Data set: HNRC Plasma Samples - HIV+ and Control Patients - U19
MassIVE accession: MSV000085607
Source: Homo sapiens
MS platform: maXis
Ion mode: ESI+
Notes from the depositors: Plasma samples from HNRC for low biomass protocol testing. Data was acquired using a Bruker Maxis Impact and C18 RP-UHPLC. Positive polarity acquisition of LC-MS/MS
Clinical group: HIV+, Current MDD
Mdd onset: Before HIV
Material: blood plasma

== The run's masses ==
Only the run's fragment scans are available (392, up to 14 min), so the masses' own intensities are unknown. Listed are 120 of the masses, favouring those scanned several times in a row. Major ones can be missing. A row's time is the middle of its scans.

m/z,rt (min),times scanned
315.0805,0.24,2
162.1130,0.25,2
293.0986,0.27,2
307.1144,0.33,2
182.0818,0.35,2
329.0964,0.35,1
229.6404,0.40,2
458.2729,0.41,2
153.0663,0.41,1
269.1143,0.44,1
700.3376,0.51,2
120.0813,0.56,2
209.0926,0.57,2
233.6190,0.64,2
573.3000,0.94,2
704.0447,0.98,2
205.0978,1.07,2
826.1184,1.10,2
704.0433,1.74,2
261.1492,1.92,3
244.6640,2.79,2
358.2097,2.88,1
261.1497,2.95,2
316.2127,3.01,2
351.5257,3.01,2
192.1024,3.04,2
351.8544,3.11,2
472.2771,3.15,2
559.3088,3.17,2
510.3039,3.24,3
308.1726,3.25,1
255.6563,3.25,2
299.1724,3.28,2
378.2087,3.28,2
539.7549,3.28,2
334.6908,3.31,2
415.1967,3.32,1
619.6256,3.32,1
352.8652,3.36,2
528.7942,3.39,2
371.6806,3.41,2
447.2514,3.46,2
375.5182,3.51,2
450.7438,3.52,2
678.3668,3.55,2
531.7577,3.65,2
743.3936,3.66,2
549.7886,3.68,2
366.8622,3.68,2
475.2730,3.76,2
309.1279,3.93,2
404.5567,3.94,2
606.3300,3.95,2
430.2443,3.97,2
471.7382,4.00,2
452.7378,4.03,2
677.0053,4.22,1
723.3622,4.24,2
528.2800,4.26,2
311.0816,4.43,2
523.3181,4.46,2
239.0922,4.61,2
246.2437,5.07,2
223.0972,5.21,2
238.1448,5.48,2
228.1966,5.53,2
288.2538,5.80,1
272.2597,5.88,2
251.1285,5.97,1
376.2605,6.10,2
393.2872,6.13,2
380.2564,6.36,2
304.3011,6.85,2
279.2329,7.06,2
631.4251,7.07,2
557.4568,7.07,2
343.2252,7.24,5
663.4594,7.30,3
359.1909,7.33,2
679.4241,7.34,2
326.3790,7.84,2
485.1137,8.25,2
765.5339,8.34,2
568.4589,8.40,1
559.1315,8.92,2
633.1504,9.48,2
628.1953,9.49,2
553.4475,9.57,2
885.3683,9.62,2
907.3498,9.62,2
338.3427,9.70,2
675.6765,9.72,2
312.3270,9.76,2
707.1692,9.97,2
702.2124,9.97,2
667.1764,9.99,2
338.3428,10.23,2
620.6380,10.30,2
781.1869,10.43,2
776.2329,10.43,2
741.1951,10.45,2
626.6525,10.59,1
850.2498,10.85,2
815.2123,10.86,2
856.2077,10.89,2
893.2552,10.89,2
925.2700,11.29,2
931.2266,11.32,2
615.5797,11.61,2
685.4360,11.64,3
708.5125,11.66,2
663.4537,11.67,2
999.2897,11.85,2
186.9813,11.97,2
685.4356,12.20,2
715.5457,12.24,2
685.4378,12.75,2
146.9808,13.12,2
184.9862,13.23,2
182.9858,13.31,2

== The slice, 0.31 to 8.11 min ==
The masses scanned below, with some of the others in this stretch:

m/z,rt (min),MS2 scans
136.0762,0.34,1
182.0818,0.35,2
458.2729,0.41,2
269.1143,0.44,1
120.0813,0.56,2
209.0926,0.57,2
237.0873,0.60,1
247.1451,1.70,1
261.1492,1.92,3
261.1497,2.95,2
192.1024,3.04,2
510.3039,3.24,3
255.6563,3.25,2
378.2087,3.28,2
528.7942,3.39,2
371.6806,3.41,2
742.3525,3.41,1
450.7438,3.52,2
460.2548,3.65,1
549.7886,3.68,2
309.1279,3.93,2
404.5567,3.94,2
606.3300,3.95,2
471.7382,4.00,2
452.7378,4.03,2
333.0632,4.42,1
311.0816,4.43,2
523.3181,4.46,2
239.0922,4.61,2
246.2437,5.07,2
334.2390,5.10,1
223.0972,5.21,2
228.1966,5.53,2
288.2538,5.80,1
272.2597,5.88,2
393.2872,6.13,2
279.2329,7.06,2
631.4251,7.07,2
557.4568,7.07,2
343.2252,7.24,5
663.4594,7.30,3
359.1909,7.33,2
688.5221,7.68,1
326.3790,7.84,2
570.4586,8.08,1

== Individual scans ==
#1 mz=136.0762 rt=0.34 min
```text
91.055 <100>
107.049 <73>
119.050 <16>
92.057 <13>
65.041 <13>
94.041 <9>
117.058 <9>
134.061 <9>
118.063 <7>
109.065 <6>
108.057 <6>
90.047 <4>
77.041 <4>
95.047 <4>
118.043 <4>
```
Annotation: Composition C8H10NO+; not identified further. May be an in-source fragment. Estimated probability 1.00.

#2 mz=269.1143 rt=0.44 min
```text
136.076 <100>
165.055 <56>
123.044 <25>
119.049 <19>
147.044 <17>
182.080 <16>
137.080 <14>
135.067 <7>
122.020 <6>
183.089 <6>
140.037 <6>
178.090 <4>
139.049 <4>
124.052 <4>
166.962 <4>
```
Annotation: Tentative: Ser-Tyr (C12H16N2O5, [M+H]+), NC(CO)C(=O)NC(Cc1ccc(O)cc1)C(=O)O, or a close isomer. Belongs to Organic acids and derivatives > Carboxylic acids and derivatives.

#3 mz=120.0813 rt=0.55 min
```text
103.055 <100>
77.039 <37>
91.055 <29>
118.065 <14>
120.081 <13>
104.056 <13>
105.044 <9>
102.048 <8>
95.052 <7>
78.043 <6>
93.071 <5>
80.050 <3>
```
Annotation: Composition C8H10N+; not identified further. Estimated probability 1.00.

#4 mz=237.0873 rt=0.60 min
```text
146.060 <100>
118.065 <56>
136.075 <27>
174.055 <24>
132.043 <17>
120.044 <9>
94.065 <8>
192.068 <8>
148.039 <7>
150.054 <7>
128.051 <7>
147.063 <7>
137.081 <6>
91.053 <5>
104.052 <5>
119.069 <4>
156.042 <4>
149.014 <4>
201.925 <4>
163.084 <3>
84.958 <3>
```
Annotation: Level 3: C11H12N2O4 | [M+H]+ | Formylkynurenine or isomer | NC(CC(=O)c1ccccc1NC=O)C(=O)O. (Organic oxygen compounds > Organooxygen compounds)

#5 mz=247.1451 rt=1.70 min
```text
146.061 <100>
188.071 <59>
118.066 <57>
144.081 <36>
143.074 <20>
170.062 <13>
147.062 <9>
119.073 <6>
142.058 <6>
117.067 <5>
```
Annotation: Composition C14H19N2O2+; not identified further. Estimated probability 1.00. Likely class: Carboxylic acids and derivatives.

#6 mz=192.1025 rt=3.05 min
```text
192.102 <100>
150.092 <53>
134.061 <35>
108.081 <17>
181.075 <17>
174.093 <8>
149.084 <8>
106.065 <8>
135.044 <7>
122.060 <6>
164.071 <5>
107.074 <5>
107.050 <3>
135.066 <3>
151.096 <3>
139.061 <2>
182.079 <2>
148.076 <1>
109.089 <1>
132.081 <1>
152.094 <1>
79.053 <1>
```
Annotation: Composition C11H14NO2+; not identified further. Estimated probability 1.00. Likely class: Pyridines and derivatives.

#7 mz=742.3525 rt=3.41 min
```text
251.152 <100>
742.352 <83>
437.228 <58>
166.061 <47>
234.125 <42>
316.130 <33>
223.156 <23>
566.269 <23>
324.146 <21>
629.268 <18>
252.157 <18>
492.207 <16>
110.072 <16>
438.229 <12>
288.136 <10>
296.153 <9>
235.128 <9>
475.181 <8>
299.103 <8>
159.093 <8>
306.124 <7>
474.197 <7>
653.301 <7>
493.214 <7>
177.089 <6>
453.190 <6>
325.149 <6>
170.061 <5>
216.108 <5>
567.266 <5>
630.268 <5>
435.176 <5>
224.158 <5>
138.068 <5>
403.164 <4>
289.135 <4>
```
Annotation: Likely formula C34H47N9O10 ([M+H]+, ion C34H48N9O10+). Estimated probability 0.95. Likely class: Polypeptides.

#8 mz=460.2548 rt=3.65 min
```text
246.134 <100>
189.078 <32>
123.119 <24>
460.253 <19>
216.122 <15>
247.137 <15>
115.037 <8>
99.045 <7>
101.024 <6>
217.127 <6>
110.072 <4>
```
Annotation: Tentative composition C22H38NO9+. This scan alone may not settle the call. Estimated probability 0.85.

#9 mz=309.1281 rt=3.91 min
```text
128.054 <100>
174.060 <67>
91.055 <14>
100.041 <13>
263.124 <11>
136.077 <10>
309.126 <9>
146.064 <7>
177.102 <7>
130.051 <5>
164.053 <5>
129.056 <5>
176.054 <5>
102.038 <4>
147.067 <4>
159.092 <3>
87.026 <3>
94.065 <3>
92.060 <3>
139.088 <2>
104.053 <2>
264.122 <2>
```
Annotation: Neutral losses: CH2O2 to 263.124. Likely benzylpenilloic acid, CC1(C)SC(CNC(=O)Cc2ccccc2)NC1C(=O)O (C15H20N2O3S, [M+H]+). Estimated probability 0.78. Likely class: Carboxylic acids and derivatives.
Possible structures for C15H20N2O3S [M+H]+ (probability): 78% benzylpenilloic acid, CC1(C)SC(CNC(=O)Cc2ccccc2)NC1C(=O)O | 22% not listed

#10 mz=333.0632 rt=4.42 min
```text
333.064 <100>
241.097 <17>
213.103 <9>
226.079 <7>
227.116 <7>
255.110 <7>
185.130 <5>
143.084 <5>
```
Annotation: Composition C12H14N4NaO4S+; not identified further. This ion alone may not settle the call.

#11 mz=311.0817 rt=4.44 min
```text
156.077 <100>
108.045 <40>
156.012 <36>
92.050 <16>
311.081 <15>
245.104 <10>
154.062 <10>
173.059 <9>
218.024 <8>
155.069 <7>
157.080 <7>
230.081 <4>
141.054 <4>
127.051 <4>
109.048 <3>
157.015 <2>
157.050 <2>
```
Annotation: Likely Sulfadimethoxine, COc1cc(NS(=O)(=O)c2ccc(N)cc2)nc(OC)n1 (C12H14N4O4S, [M+H]+). Estimated probability 0.79. Likely class: Benzene and substituted derivatives.
Possible structures for C12H14N4O4S [M+H]+ (probability): 79% Sulfadimethoxine, COc1cc(NS(=O)(=O)c2ccc(N)cc2)nc(OC)n1 | 9% sulphamoprine, COc1cc(OC)nc(NS(=O)(=O)c2ccc(N)cc2)n1 | 5% Sulfadoxine, COc1ncnc(NS(=O)(=O)c2ccc(N)cc2)c1OC | 7% not listed

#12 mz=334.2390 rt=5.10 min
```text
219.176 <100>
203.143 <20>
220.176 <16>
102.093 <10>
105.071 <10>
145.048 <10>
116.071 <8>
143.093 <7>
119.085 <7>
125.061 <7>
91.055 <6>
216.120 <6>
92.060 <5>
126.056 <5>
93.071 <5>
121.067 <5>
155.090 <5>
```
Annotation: By mass alone: 126.056 C6H8NO2+, 116.071 C5H10NO2+, 105.071 C8H9+, 91.055 C7H7+. No confident formula. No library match.

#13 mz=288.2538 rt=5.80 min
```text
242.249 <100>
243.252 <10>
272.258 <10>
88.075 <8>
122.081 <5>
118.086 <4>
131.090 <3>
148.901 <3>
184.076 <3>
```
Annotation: Likely formula C16H33NO3 ([M+H]+, ion C16H34NO3+). Estimated probability 0.95. Likely class: Carboxylic acids and derivatives.
Possible structures for C16H33NO3 [M+H]+ (probability): 12% 2-[dodecyl(2-hydroxyethyl)amino]acetic acid, CCCCCCCCCCCCN(CCO)CC(=O)O | 88% not listed

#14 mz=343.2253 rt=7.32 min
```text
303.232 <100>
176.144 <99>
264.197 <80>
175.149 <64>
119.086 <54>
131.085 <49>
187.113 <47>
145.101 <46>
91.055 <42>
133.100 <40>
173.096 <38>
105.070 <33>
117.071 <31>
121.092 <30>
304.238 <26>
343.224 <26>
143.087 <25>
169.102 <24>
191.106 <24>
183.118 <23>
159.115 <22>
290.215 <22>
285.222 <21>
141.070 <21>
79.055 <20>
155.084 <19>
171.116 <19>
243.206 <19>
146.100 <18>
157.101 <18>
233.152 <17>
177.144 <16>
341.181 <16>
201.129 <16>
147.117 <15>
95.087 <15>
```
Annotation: Composition C20H32NaO3+; not identified further. Estimated probability 0.90.

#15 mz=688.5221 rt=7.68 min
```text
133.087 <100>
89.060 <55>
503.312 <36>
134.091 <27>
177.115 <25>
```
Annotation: Tentative composition C34H74NO12+. Estimated probability 0.82. Likely class: Organooxygen compounds.

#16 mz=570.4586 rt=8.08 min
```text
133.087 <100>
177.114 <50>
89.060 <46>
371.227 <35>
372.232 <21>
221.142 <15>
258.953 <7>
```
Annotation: Likely formula C29H60O9 ([M+NH4]+, ion C29H64NO9+). Estimated probability 0.94. Likely class: Organooxygen compounds.
Possible structures for C29H60O9 [M+NH4]+ (probability): 26% CCCCCCCCCCCC(C)OCCOCCOCCOCCOCCOCCOCCOCCO | 14% CCCCCCCCCCCCCOCCOCCOCCOCCOCCOCCOCCOCCO | 4% CCCCCCCCCCC(CC)OCCOCCOCCOCCOCCOCCOCCOCCO (in silico) | 3% CCCCCCC(CCCCCC)OCCOCCOCCOCCOCCOCCOCCOCCO (in silico) | 53% not listed

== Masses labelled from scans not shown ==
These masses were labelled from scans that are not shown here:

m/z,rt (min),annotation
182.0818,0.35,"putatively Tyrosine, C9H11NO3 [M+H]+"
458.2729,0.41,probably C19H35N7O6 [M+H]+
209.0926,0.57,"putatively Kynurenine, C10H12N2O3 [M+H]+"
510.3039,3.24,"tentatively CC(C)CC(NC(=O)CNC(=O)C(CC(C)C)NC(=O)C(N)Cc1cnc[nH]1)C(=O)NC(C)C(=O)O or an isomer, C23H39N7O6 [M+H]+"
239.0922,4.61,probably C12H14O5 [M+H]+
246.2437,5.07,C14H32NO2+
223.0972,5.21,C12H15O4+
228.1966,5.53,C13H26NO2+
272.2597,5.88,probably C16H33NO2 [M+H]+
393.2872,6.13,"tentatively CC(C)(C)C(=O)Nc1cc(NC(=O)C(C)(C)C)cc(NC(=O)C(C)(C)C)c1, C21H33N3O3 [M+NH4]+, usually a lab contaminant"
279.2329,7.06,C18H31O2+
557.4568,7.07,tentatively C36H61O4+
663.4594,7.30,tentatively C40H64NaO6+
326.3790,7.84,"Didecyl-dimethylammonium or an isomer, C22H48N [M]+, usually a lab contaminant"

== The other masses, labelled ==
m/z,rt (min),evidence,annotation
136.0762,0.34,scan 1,C8H10NO+
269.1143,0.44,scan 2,"tentatively Ser-Tyr or an isomer, C12H16N2O5 [M+H]+"
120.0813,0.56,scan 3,C8H10N+
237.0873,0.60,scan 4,"tentatively Formylkynurenine or an isomer, C11H12N2O4 [M+H]+"
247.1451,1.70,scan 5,C14H19N2O2+
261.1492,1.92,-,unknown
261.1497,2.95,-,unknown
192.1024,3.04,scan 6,C11H14NO2+
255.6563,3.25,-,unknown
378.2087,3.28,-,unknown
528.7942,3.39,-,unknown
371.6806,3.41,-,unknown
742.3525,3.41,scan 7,probably C34H47N9O10 [M+H]+
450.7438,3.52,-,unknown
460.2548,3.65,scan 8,tentatively C22H38NO9+
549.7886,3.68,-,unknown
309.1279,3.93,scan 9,"likely benzylpenilloic acid, C15H20N2O3S [M+H]+"
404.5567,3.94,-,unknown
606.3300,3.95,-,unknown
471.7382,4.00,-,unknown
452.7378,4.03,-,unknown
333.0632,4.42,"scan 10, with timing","probably [M+Na]+ of the molecule that gives 311.0816 (likely Sulfadimethoxine), often an added standard"
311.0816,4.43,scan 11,"likely Sulfadimethoxine, C12H14N4O4S [M+H]+, often an added standard"
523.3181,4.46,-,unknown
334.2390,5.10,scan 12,unknown
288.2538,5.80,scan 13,probably C16H33NO3 [M+H]+
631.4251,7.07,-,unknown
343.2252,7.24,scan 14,C20H32NaO3+
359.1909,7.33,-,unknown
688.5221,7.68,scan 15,tentatively C34H74NO12+
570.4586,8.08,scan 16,probably C29H60O9 [M+NH4]+

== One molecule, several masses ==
- At 4.43 min, 2 masses probably come from one molecule, likely Sulfadimethoxine (C12H14N4O4S), often an added standard: 311.0816 [M+H]+ and 333.0632 [M+Na]+.